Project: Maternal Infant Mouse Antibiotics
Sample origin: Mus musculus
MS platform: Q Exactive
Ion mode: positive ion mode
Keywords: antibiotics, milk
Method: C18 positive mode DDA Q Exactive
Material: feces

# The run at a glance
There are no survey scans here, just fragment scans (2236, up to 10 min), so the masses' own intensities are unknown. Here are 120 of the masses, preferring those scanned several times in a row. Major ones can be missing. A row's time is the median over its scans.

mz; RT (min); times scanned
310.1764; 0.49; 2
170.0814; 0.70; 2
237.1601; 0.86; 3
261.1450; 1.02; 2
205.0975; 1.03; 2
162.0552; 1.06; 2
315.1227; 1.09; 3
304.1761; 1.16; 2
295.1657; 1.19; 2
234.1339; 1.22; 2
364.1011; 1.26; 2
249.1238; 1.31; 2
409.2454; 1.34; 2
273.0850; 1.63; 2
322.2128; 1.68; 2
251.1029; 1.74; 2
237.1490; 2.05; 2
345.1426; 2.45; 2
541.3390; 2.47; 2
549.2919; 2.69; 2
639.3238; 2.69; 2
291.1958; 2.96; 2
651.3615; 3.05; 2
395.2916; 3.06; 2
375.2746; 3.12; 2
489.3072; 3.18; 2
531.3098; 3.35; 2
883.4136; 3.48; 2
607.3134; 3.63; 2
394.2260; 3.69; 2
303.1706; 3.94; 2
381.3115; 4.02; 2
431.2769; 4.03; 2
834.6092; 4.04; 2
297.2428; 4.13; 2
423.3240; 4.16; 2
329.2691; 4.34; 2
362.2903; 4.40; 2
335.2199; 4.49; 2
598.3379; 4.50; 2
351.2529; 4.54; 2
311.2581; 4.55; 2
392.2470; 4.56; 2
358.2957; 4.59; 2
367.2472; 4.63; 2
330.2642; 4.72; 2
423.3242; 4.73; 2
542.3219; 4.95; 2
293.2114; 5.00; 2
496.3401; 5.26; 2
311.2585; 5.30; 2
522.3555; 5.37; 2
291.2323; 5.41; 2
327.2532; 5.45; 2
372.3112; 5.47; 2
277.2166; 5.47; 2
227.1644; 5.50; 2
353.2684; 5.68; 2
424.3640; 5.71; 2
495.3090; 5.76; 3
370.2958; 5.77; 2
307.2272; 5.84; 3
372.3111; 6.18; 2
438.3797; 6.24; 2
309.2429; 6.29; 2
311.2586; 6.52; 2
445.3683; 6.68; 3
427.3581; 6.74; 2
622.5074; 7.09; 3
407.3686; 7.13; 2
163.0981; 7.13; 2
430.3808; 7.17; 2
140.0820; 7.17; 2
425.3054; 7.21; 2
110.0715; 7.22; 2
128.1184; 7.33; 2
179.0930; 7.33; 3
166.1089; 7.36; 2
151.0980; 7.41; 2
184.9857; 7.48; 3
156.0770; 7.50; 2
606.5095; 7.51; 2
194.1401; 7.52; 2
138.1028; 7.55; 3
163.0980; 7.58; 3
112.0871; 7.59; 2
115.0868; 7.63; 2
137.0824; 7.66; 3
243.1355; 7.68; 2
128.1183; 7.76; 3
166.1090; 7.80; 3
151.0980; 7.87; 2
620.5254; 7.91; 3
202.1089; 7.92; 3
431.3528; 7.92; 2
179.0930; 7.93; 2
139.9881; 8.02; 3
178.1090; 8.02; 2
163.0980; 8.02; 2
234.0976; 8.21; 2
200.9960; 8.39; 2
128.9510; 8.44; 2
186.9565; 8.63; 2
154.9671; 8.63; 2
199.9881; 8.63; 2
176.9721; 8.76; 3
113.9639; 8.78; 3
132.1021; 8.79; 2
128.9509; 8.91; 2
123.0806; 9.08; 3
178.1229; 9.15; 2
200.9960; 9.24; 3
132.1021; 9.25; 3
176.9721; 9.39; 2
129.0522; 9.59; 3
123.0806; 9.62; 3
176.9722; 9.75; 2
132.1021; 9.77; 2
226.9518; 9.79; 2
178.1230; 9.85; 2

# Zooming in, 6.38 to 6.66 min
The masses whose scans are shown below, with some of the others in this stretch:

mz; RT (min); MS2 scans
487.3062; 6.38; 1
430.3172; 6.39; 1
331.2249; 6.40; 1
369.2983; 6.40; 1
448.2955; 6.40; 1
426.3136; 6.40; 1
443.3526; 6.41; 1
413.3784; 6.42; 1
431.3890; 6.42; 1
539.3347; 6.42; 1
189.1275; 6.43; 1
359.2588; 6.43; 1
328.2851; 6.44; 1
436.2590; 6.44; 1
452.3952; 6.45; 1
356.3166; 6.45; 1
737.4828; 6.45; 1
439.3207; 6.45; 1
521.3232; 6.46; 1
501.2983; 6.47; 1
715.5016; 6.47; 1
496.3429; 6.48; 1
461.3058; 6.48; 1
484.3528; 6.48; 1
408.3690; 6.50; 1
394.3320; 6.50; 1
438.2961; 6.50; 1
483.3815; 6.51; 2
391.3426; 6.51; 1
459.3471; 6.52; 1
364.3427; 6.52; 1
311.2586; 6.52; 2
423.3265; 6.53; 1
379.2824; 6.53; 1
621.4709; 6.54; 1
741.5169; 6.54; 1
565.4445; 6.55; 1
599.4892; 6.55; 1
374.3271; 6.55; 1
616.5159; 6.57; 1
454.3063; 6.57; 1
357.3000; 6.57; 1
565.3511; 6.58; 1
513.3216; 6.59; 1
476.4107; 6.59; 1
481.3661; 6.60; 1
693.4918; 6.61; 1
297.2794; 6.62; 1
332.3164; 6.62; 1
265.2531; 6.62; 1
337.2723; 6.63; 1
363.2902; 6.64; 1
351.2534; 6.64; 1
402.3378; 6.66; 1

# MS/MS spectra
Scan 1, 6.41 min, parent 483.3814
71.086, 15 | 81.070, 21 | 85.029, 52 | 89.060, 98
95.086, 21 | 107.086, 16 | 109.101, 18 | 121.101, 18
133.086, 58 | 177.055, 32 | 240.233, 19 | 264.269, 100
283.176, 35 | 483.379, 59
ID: Ion formula probably C30H52NaO3+. This spectrum alone may not be enough to confirm it.
Fragment ions:
- m/z 71.086 C5H11+
- m/z 81.070 C6H9+
- m/z 85.029 C4H5O2+
- m/z 95.086 C7H11+
- m/z 107.086 C8H11+
- m/z 109.101 C8H13+
- m/z 483.379 C30H52NaO3+ (precursor)

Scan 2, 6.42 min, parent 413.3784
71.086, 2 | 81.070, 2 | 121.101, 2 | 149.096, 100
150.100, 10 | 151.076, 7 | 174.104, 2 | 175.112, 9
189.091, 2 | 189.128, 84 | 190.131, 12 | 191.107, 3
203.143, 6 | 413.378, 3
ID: Tentatively alpha-Tocopherol, Cc1c(C)c2c(c(C)c1O)CCC(C)(CCCC(C)CCCC(C)CCCC(C)C)O2 or a related isomer (C29H50O2, [M+H-H2O]+). Likely class: Prenol lipids.
Fragment ions:
- m/z 149.096 C10H13O+
- m/z 175.112 C12H15O+
- m/z 189.128 C13H17O+
- m/z 203.143 C14H19O+
- m/z 413.378 C29H49O+ (precursor)

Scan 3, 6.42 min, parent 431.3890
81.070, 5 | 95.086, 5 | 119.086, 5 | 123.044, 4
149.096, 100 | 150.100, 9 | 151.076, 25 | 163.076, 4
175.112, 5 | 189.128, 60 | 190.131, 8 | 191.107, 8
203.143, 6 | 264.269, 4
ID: Elutes with scan 2, and together they fit one molecule, C29H50O2, as [M+H-H2O]+ there and [M+H]+ here. So this ion is probably C29H51O2+.
Fragment ions:
- m/z 81.070 C6H9+
- m/z 95.086 C7H11+
- m/z 119.086 C9H11+
- m/z 123.044 C7H7O2+
- m/z 149.096 C10H13O+
- m/z 151.076 C9H11O2+
- m/z 163.076 C10H11O2+
- m/z 175.112 C12H15O+
- m/z 189.128 C13H17O+
- m/z 191.107 C12H15O2+
- m/z 203.143 C14H19O+

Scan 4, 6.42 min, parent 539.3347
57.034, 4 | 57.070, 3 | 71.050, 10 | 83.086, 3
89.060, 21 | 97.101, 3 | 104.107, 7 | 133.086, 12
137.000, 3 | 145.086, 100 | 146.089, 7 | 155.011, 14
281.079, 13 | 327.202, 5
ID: Ion formula probably C26H52O9P+.
Fragment ions:
- m/z 57.034 C3H5O+
- m/z 71.050 C4H7O+
- m/z 89.060 C4H9O2+
- m/z 145.086 C7H13O3+
- m/z 155.011 C3H8O5P+
- m/z 281.079 C10H18O7P+

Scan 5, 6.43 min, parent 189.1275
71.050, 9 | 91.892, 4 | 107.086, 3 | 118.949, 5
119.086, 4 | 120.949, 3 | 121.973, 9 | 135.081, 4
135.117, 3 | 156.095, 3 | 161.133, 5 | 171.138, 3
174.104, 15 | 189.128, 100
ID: Ion formula probably C13H17O+.
Chance of each structure for C13H16O [M+H]+:
- 3-but-2-ynyl-4-ethyl-2,5-dimethylcyclopenta-2,4-dien-1-one, CC#CCC1=C(C)C(=O)C(C)=C1CC, p=0.15
- 2,5,7,8-tetramethyl-2H-chromene, Cc1cc(C)c2c(c1C)OC(C)C=C2, p=0.12
- 5-ethenyl-4a-methyl-4,7-dihydro-3H-naphthalen-2-ol, C=CC1=CCC=C2C=C(O)CCC12C, p=0.06
- 1-(3-ethylcyclohepta-1,2,4,6-tetraen-1-yl)butan-1-one, CCCC(=O)C1=C=C(CC)C=CC=C1, p=0.03
- other, p=0.64
Fragment ions:
- m/z 71.050 C4H7O+
- m/z 107.086 C8H11+ loss of C5H6O
- m/z 119.086 C9H11+ loss of C4H6O
- m/z 135.081 C9H11O+ loss of C4H6
- m/z 156.095 C12H12+•
- m/z 161.133 C12H17+ loss of CO
- m/z 174.104 C12H14O+•
- m/z 189.128 C13H17O+ (precursor)

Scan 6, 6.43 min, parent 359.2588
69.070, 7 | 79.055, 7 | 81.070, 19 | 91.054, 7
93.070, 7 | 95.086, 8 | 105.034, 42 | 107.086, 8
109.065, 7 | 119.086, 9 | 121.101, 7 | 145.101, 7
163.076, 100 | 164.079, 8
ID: The ion is C23H35O3+.
Fragment ions:
- m/z 69.070 C5H9+
- m/z 79.055 C6H7+
- m/z 81.070 C6H9+
- m/z 91.054 C7H7+
- m/z 93.070 C7H9+
- m/z 95.086 C7H11+
- m/z 105.034 C7H5O+
- m/z 107.086 C8H11+
- m/z 109.065 C7H9O+
- m/z 119.086 C9H11+
- m/z 145.101 C11H13+
- m/z 163.076 C10H11O2+

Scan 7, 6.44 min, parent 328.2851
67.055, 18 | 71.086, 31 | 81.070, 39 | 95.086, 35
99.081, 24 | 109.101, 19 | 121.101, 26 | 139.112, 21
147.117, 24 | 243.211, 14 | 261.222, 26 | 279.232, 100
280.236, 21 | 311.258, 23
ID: Likely formula C19H34O3 ([M+NH4]+, ion C19H38NO3+).
Fragment ions:
- m/z 67.055 C5H7+
- m/z 71.086 C5H11+
- m/z 81.070 C6H9+
- m/z 95.086 C7H11+
- m/z 99.081 C6H11O+
- m/z 109.101 C8H13+
- m/z 139.112 C9H15O+
- m/z 147.117 C11H15+
- m/z 243.211 C18H27+
- m/z 261.222 C18H29O+
- m/z 279.232 C18H31O2+
- m/z 311.258 C19H35O3+ loss of NH3

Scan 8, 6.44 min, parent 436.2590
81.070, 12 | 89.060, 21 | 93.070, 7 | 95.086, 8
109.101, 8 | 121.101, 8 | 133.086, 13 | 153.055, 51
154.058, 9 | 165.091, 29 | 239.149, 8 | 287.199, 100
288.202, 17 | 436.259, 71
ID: Low-mass fragments fit 165.091 C10H13O2+, 153.055 C8H9O3+, 109.101 C8H13+, 95.086 C7H11+, 93.070 C7H9+, 89.060 C4H9O2+, 81.070 C6H9+. Possible markers: 89.060 (polyethylene glycol unit).

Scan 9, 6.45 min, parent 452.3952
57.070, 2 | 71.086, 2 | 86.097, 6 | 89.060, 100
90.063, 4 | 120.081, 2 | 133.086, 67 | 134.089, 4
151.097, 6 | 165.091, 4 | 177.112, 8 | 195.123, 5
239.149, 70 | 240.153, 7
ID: Likely CCCCCCCCCCCCCCOCCOCCOCCOCCOCCO or a close isomer (C24H50O6, [M+NH4]+). Likely class: Organooxygen compounds.
Fragment ions:
- m/z 151.097 C6H15O4+
- m/z 195.123 C8H19O5+
- m/z 239.149 C10H23O6+

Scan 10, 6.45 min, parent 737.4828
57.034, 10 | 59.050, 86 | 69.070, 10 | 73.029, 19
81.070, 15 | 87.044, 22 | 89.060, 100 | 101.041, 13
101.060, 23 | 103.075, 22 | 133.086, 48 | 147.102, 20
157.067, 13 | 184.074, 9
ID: Likely formula C40H66N4O7 ([M+Na]+, ion C40H66N4NaO7+). Another ion of the same compound would help confirm this.
Fragment ions:
- m/z 57.034 C3H5O+
- m/z 59.050 C3H7O+
- m/z 69.070 C5H9+
- m/z 73.029 C3H5O2+
- m/z 81.070 C6H9+
- m/z 87.044 C4H7O2+
- m/z 101.060 C5H9O2+
- m/z 103.075 C5H11O2+
- m/z 147.102 C7H15O3+

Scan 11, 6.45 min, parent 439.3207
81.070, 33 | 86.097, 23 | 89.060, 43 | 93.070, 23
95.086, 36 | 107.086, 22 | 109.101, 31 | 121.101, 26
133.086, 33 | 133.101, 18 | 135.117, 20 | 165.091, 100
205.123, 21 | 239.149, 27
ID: Low-mass fragments fit 165.091 C10H13O2+, 109.101 C8H13+, 107.086 C8H11+, 95.086 C7H11+, 93.070 C7H9+, 89.060 C4H9O2+, 86.097 C5H12N+, 81.070 C6H9+. Possible markers: 89.060 (polyethylene glycol unit), 86.097 (leucine or isoleucine immonium).

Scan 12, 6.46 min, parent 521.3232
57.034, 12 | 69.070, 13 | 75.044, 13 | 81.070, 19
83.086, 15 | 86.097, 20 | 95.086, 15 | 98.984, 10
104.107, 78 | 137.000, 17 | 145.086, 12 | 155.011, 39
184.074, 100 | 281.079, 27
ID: Low-mass fragments fit 145.086 C7H13O3+, 104.107 C5H14NO+, 95.086 C7H11+, 86.097 C5H12N+, 83.086 C6H11+, 81.070 C6H9+, 75.044 C3H7O2+, 69.070 C5H9+, 57.034 C3H5O+. Possible markers: 104.107 (choline).

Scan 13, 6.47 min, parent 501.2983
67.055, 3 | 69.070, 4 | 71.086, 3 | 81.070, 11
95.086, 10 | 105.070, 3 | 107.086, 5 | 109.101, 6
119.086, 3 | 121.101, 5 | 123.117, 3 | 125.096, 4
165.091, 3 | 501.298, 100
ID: Likely formula C31H42O4 ([M+Na]+, ion C31H42NaO4+). Another ion of the same compound would help confirm this.
Fragment ions:
- m/z 67.055 C5H7+
- m/z 69.070 C5H9+
- m/z 71.086 C5H11+
- m/z 81.070 C6H9+
- m/z 95.086 C7H11+
- m/z 105.070 C8H9+
- m/z 107.086 C8H11+
- m/z 109.101 C8H13+
- m/z 119.086 C9H11+
- m/z 123.117 C9H15+
- m/z 125.096 C8H13O+
- m/z 165.091 C10H13O2+
- m/z 501.298 C31H42NaO4+ (precursor)

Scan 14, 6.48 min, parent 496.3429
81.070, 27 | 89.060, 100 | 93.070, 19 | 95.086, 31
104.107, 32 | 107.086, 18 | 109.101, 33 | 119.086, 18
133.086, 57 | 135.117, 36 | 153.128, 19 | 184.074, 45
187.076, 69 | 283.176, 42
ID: Appears at about the same time as scan 13, and together they fit one molecule, C31H42O4, as [M+Na]+ there and [M+NH4]+ here. Going by this scan only: Low-mass fragments fit 153.128 C10H17O+, 119.086 C9H11+, 109.101 C8H13+, 107.086 C8H11+, 104.107 C5H14NO+, 95.086 C7H11+, 93.070 C7H9+, 89.060 C4H9O2+, 81.070 C6H9+. Possible markers: 104.107 (choline), 89.060 (polyethylene glycol unit).

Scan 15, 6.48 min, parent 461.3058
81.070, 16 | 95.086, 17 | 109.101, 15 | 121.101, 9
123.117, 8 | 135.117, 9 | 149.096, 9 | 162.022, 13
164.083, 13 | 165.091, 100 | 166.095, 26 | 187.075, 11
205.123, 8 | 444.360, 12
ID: Appears at about the same time as scan 13, and together they fit one molecule, C31H42O4, as [M+Na]+ there and [M+H-H2O]+ here. So this ion is probably C31H41O3+.
Chance of each structure for C31H40O3 [M+H]+:
- CC(=CCCC(C)=CCC1=C(C)C(=O)c2ccccc2C1=O)CCC=C(C)CCC1OC1(C)C, p=0.13
- omega-hydroxymenaquinone-4, CC(=CCCC(C)=CCCC(C)=CCCC(C)=CCC1=C(C)C(=O)c2ccccc2C1=O)CO, p=0.07
- other, p=0.80
Fragment ions:
- m/z 81.070 C6H9+
- m/z 95.086 C7H11+
- m/z 109.101 C8H13+
- m/z 123.117 C9H15+
- m/z 149.096 C10H13O+
- m/z 164.083 C10H12O2+•
- m/z 165.091 C10H13O2+
- m/z 187.075 C12H11O2+
- m/z 205.123 C13H17O2+

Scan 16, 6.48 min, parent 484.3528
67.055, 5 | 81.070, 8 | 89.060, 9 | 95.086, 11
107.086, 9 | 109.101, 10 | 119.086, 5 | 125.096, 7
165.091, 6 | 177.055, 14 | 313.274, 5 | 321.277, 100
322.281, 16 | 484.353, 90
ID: Low-mass fragments fit 125.096 C8H13O+, 109.101 C8H13+, 107.086 C8H11+, 95.086 C7H11+, 89.060 C4H9O2+, 81.070 C6H9+.

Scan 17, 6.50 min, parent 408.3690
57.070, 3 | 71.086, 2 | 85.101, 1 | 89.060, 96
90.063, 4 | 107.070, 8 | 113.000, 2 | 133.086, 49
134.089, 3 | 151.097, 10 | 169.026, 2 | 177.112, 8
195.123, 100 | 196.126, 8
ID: Tentatively 2-[2-[2-(2-tetradecoxyethoxy)ethoxy]ethoxy]ethanol, CCCCCCCCCCCCCCOCCOCCOCCOCCO or a related isomer (C22H46O5, [M+NH4]+).
Fragment ions:
- m/z 107.070 C4H11O3+
- m/z 151.097 C6H15O4+
- m/z 195.123 C8H19O5+

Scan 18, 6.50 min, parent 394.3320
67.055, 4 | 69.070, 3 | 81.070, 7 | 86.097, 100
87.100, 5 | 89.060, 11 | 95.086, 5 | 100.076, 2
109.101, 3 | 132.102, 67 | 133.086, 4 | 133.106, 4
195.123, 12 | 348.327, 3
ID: [M+H]+ of FA 18:2 amide of leucine, C24H43NO3; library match, given at the level the spectrum supports.
Fragment ions:
- m/z 67.055 C5H7+
- m/z 69.070 C5H9+
- m/z 81.070 C6H9+
- m/z 86.097 C5H12N+
- m/z 95.086 C7H11+
- m/z 109.101 C8H13+
- m/z 132.102 C6H14NO2+
- m/z 348.327 C23H42NO+ loss of CH2O2

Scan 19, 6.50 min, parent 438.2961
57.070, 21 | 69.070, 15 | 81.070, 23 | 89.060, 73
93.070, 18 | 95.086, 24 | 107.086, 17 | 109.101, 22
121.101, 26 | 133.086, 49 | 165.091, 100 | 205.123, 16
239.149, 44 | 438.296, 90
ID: Appears at about the same time as scan 18, and together they fit one molecule, C24H43NO3, as [M+H]+ there and [M+2Na-H]+ here. Going by this scan only: Tentative formulas, best first: C23H40N3O5+, score 0.30. Low-mass fragments fit 109.101 C8H13+, 107.086 C8H11+, 95.086 C7H11+, 93.070 C7H9+, 89.060 C4H9O2+, 81.070 C6H9+, 69.070 C5H9+, 57.070 C4H9+. Possible markers: 89.060 (polyethylene glycol unit).

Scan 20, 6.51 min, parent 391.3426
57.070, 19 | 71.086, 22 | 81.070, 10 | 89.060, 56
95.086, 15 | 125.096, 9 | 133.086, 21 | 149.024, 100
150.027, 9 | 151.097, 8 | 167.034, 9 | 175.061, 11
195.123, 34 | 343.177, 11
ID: Elutes with scan 17, and the two masses fit one molecule, C22H46O5, as [M+NH4]+ there and [M+H]+ here. The ion is then C22H47O5+.
Fragment ions:
- m/z 57.070 C4H9+
- m/z 71.086 C5H11+
- m/z 81.070 C6H9+
- m/z 95.086 C7H11+
- m/z 125.096 C8H13O+
- m/z 151.097 C6H15O4+
- m/z 195.123 C8H19O5+

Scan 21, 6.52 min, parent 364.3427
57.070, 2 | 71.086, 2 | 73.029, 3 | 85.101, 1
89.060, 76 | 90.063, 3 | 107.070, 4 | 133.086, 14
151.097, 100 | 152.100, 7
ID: Tentatively 2-[2-(2-tetradecoxyethoxy)ethoxy]ethanol, CCCCCCCCCCCCCCOCCOCCOCCO or a related isomer (C20H42O4, [M+NH4]+).
Fragment ions:
- m/z 151.097 C6H15O4+

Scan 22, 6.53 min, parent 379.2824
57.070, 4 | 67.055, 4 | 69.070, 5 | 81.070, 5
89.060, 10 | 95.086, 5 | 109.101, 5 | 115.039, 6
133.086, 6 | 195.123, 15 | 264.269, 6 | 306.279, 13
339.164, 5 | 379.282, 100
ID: Likely formula C21H40O4 ([M+Na]+, ion C21H40NaO4+). A better scan would help confirm this.
Fragment ions:
- m/z 57.070 C4H9+
- m/z 67.055 C5H7+
- m/z 69.070 C5H9+
- m/z 81.070 C6H9+
- m/z 95.086 C7H11+
- m/z 109.101 C8H13+
- m/z 115.039 C5H7O3+
- m/z 379.282 C21H40NaO4+ (precursor)

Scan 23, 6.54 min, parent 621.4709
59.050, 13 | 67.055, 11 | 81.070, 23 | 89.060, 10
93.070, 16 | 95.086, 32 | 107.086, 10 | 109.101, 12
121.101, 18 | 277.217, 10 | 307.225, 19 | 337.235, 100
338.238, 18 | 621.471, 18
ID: Ion formula probably C35H66NaO7+.
Fragment ions:
- m/z 59.050 C3H7O+
- m/z 67.055 C5H7+
- m/z 81.070 C6H9+
- m/z 93.070 C7H9+
- m/z 95.086 C7H11+
- m/z 107.086 C8H11+
- m/z 109.101 C8H13+
- m/z 277.217 C18H29O2+
- m/z 307.225 C17H32NaO3+
- m/z 337.235 C18H34NaO4+
- m/z 621.471 C35H66NaO7+ (precursor)

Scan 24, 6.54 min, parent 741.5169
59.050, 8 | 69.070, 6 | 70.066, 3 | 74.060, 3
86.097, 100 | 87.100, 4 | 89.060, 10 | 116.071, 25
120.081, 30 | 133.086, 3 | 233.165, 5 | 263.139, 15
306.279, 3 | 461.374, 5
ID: Likely formula C42H68N4O7 ([M+H]+, ion C42H69N4O7+).
Fragment ions:
- m/z 59.050 C3H7O+
- m/z 69.070 C5H9+
- m/z 86.097 C5H12N+
- m/z 116.071 C5H10NO2+
- m/z 120.081 C8H10N+
- m/z 233.165 C14H21N2O+
- m/z 263.139 C14H19N2O3+
- m/z 461.374 C28H49N2O3+

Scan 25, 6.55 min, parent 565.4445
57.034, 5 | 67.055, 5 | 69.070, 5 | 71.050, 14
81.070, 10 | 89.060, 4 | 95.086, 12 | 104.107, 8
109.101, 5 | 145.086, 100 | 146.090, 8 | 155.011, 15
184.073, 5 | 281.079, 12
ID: Tentative formulas, best first: C32H62NaO6+, score 0.14. Low-mass fragments fit 145.086 C7H13O3+, 104.107 C5H14NO+, 95.086 C7H11+, 81.070 C6H9+, 71.050 C4H7O+, 57.034 C3H5O+.

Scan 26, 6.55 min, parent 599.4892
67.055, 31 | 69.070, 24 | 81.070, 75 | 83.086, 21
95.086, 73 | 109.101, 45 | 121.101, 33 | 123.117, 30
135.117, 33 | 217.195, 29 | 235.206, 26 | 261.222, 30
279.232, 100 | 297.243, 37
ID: Ion formula probably C35H67O7+.
Fragment ions:
- m/z 67.055 C5H7+
- m/z 69.070 C5H9+
- m/z 81.070 C6H9+
- m/z 83.086 C6H11+
- m/z 95.086 C7H11+
- m/z 109.101 C8H13+
- m/z 123.117 C9H15+
- m/z 217.195 C16H25+
- m/z 235.206 C16H27O+
- m/z 261.222 C18H29O+
- m/z 279.232 C18H31O2+
- m/z 297.243 C18H33O3+

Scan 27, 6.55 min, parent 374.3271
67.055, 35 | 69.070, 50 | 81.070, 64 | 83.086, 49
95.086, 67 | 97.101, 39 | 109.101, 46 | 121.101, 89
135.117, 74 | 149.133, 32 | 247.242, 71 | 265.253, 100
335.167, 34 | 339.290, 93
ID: Comes out with scan 22, and the two masses fit one molecule, C21H40O4, as [M+Na]+ there and [M+NH4]+ here. [M+NH4]+ of C21H40O4. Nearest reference: MG 18:1; the fit is partial.
Fragment ions:
- m/z 81.070 C6H9+
- m/z 83.086 C6H11+
- m/z 95.086 C7H11+
- m/z 97.101 C7H13+
- m/z 109.101 C8H13+
- m/z 149.133 C11H17+
- m/z 247.242 C18H31+
- m/z 265.253 C18H33O+
- m/z 339.290 C21H39O3+ loss of H2O + NH3

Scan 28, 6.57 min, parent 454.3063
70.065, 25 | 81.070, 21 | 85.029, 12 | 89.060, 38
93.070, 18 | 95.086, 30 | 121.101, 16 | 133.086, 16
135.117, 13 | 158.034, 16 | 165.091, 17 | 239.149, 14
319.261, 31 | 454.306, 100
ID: Low-mass fragments fit 165.091 C10H13O2+, 95.086 C7H11+, 93.070 C7H9+, 89.060 C4H9O2+, 85.029 C4H5O2+, 81.070 C6H9+, 70.065 C4H8N+. Possible markers: 89.060 (polyethylene glycol unit), 70.065 (proline immonium).

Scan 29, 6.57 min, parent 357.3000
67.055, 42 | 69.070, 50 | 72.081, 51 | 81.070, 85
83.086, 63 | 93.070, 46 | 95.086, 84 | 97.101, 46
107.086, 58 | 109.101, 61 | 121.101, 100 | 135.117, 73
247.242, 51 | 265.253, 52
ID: Appears at about the same time as scan 27, and together they fit one molecule, C21H40O4, as [M+NH4]+ there and [M+H]+ here. Tentatively the lipid MG 18:1 (C21H40O4, [M+H]+).
Fragment ions:
- m/z 67.055 C5H7+
- m/z 69.070 C5H9+
- m/z 81.070 C6H9+
- m/z 83.086 C6H11+
- m/z 93.070 C7H9+
- m/z 95.086 C7H11+
- m/z 97.101 C7H13+
- m/z 107.086 C8H11+
- m/z 109.101 C8H13+
- m/z 247.242 C18H31+
- m/z 265.253 C18H33O+ loss of C3H8O3

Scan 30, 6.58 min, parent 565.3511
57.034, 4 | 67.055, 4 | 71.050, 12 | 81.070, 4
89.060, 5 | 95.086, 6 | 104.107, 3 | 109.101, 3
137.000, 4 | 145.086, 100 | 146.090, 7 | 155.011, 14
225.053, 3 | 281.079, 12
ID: Ion formula probably C28H54O9P+.
Fragment ions:
- m/z 71.050 C4H7O+
- m/z 89.060 C4H9O2+
- m/z 95.086 C7H11+
- m/z 145.086 C7H13O3+
- m/z 155.011 C3H8O5P+
- m/z 281.079 C10H18O7P+

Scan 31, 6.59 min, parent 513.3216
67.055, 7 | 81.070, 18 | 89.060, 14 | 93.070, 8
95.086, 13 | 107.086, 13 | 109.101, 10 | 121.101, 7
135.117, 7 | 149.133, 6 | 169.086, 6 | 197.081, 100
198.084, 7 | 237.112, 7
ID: Ion formula probably C31H45O6+.
Fragment ions:
- m/z 67.055 C5H7+
- m/z 81.070 C6H9+
- m/z 93.070 C7H9+
- m/z 95.086 C7H11+
- m/z 107.086 C8H11+
- m/z 109.101 C8H13+
- m/z 149.133 C11H17+
- m/z 169.086 C9H13O3+
- m/z 197.081 C10H13O4+
- m/z 237.112 C13H17O4+

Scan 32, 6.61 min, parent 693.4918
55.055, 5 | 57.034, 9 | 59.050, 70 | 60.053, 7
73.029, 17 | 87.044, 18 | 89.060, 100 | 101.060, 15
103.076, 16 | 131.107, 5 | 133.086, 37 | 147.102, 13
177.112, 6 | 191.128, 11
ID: Tentative formulas, best first: C38H70NaO9+, score 0.18. Low-mass fragments fit 147.102 C7H15O3+, 103.076 C5H11O2+, 101.060 C5H9O2+, 89.060 C4H9O2+, 87.044 C4H7O2+, 73.029 C3H5O2+, 59.050 C3H7O+, 57.034 C3H5O+. Possible markers: 89.060 (polyethylene glycol unit).

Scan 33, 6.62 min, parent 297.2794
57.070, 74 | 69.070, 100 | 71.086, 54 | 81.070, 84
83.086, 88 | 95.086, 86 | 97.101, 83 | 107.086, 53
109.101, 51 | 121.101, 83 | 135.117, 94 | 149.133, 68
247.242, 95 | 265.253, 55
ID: The ion is C19H37O2+.
Fragment ions:
- m/z 57.070 C4H9+
- m/z 69.070 C5H9+
- m/z 71.086 C5H11+
- m/z 81.070 C6H9+
- m/z 83.086 C6H11+
- m/z 95.086 C7H11+
- m/z 97.101 C7H13+
- m/z 107.086 C8H11+
- m/z 109.101 C8H13+
- m/z 149.133 C11H17+
- m/z 247.242 C18H31+
- m/z 265.253 C18H33O+ loss of CH4O

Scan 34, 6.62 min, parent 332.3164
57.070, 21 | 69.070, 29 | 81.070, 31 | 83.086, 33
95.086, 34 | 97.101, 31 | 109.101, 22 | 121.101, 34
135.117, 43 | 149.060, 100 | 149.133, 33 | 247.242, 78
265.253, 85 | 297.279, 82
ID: The ion is C19H42NO3+. Likely class: Fatty Acyls.
Fragment ions:
- m/z 57.070 C4H9+
- m/z 69.070 C5H9+
- m/z 81.070 C6H9+
- m/z 83.086 C6H11+
- m/z 95.086 C7H11+
- m/z 97.101 C7H13+
- m/z 109.101 C8H13+
- m/z 149.133 C11H17+
- m/z 247.242 C18H31+
- m/z 265.253 C18H33O+
- m/z 297.279 C19H37O2+ loss of H2O + NH3

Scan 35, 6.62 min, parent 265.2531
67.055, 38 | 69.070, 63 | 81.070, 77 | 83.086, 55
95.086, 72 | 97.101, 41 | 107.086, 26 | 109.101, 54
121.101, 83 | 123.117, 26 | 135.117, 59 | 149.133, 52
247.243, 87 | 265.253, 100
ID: The ion is C18H33O+. Likely class: Fatty Acyls.
Fragment ions:
- m/z 67.055 C5H7+
- m/z 69.070 C5H9+
- m/z 81.070 C6H9+
- m/z 83.086 C6H11+
- m/z 95.086 C7H11+
- m/z 97.101 C7H13+
- m/z 107.086 C8H11+
- m/z 109.101 C8H13+
- m/z 123.117 C9H15+
- m/z 149.133 C11H17+
- m/z 247.243 C18H31+ loss of H2O
- m/z 265.253 C18H33O+ (precursor)

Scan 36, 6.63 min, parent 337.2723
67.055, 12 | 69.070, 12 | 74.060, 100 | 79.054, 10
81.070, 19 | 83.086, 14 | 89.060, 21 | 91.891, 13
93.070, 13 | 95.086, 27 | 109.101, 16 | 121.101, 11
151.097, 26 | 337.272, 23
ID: Low-mass fragments fit 109.101 C8H13+, 95.086 C7H11+, 93.070 C7H9+, 89.060 C4H9O2+, 83.086 C6H11+, 81.070 C6H9+, 79.054 C6H7+, 74.060 C3H8NO+, 69.070 C5H9+, 67.055 C5H7+. Possible markers: 89.060 (polyethylene glycol unit).

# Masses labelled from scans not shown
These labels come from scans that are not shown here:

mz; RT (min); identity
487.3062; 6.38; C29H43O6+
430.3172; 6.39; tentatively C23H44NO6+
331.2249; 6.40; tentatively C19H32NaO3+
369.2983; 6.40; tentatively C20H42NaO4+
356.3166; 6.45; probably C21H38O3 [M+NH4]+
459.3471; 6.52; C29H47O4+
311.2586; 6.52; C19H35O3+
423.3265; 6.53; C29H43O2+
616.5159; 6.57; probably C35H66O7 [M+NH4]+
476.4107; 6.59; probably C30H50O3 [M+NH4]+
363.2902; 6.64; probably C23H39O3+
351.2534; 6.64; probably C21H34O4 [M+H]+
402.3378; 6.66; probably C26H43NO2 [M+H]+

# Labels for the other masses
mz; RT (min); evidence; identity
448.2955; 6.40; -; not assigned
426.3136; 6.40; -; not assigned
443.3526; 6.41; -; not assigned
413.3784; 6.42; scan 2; tentatively alpha-Tocopherol or an isomer, C29H50O2 [M+H-H2O]+
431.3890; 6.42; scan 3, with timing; probably [M+H]+ of the molecule that gives 413.3784 (tentatively alpha-Tocopherol or an isomer)
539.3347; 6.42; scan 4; tentatively C26H52O9P+
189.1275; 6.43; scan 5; tentatively C13H17O+
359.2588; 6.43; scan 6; C23H35O3+
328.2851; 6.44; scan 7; probably C19H34O3 [M+NH4]+
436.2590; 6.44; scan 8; not assigned
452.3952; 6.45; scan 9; likely CCCCCCCCCCCCCCOCCOCCOCCOCCOCCO or an isomer, C24H50O6 [M+NH4]+, usually a lab contaminant
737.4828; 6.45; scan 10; probably C40H66N4O7 [M+Na]+
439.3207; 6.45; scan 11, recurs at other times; not assigned (perhaps background, or a peak's tail)
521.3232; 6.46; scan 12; not assigned
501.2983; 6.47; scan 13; probably C31H42O4 [M+Na]+
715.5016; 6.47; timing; probably [M+H]+ of the molecule that gives 737.4828 (C40H66N4O7)
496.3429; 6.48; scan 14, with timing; probably [M+NH4]+ of the molecule that gives 501.2983 (C31H42O4)
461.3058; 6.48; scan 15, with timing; probably [M+H-H2O]+ of the molecule that gives 501.2983 (C31H42O4)
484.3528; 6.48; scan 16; not assigned
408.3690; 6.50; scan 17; tentatively 2-[2-[2-(2-tetradecoxyethoxy)ethoxy]ethoxy]ethanol or an isomer, C22H46O5 [M+NH4]+, usually a lab contaminant
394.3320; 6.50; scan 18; putatively FA 18:2 amide of leucine, C24H43NO3 [M+H]+
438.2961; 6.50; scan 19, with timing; probably [M+2Na-H]+ of the molecule that gives 394.3320 (putatively FA 18:2 amide of leucine)
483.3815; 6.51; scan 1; tentatively C30H52NaO3+
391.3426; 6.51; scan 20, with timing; probably [M+H]+ of the molecule that gives 408.3690 (C22H46O5), usually a lab contaminant
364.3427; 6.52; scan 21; tentatively 2-[2-(2-tetradecoxyethoxy)ethoxy]ethanol or an isomer, C20H42O4 [M+NH4]+, usually a lab contaminant
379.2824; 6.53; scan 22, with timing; probably [M+Na]+ of the molecule that gives 357.3000 (tentatively MG 18:1)
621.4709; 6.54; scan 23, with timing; probably [M+Na]+ of the molecule that gives 616.5159 (C35H66O7)
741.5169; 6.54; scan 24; probably C42H68N4O7 [M+H]+
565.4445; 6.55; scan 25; not assigned
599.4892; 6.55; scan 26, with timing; probably [M+H]+ of the molecule that gives 616.5159 (C35H66O7)
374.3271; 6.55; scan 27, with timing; probably [M+NH4]+ of the molecule that gives 357.3000 (tentatively MG 18:1)
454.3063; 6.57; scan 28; not assigned
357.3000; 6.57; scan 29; tentatively MG 18:1, C21H40O4 [M+H]+
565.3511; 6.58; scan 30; tentatively C28H54O9P+
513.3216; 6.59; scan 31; tentatively C31H45O6+
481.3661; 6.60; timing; probably [M+Na]+ of the molecule that gives 476.4107 (C30H50O3)
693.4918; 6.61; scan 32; not assigned
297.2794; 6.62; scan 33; C19H37O2+
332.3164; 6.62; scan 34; C19H42NO3+
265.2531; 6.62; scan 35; C18H33O+
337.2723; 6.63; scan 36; not assigned

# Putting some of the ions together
- At 6.42 min, 2 masses probably come from one molecule, tentatively alpha-Tocopherol or an isomer (C29H50O2): 413.3784 [M+H-H2O]+ and 431.3890 [M+H]+.
- At 6.45 min, 2 masses probably come from one molecule, C40H66N4O7: 737.4828 [M+Na]+ and 715.5016 [M+H]+.
- At 6.47 min, 3 masses probably come from one molecule, C31H42O4: 501.2983 [M+Na]+, 496.3429 [M+NH4]+ and 461.3058 [M+H-H2O]+.
- At 6.50 min, 2 masses probably come from one molecule, tentatively 2-[2-[2-(2-tetradecoxyethoxy)ethoxy]ethoxy]ethanol or an isomer (C22H46O5), usually a lab contaminant: 408.3690 [M+NH4]+ and 391.3426 [M+H]+.
- At 6.50 min, 2 masses probably come from one molecule, putatively FA 18:2 amide of leucine (C24H43NO3): 394.3320 [M+H]+ and 438.2961 [M+2Na-H]+.
- At 6.57 min, 3 masses probably come from one molecule, C35H66O7: 616.5159 [M+NH4]+, 599.4892 [M+H]+ and 621.4709 [M+Na]+.
- At 6.57 min, 3 masses probably come from one molecule, tentatively MG 18:1 (C21H40O4): 357.3000 [M+H]+, 379.2824 [M+Na]+ and 374.3271 [M+NH4]+.
- At 6.59 min, 2 masses probably come from one molecule, C30H50O3: 476.4107 [M+NH4]+ and 481.3661 [M+Na]+.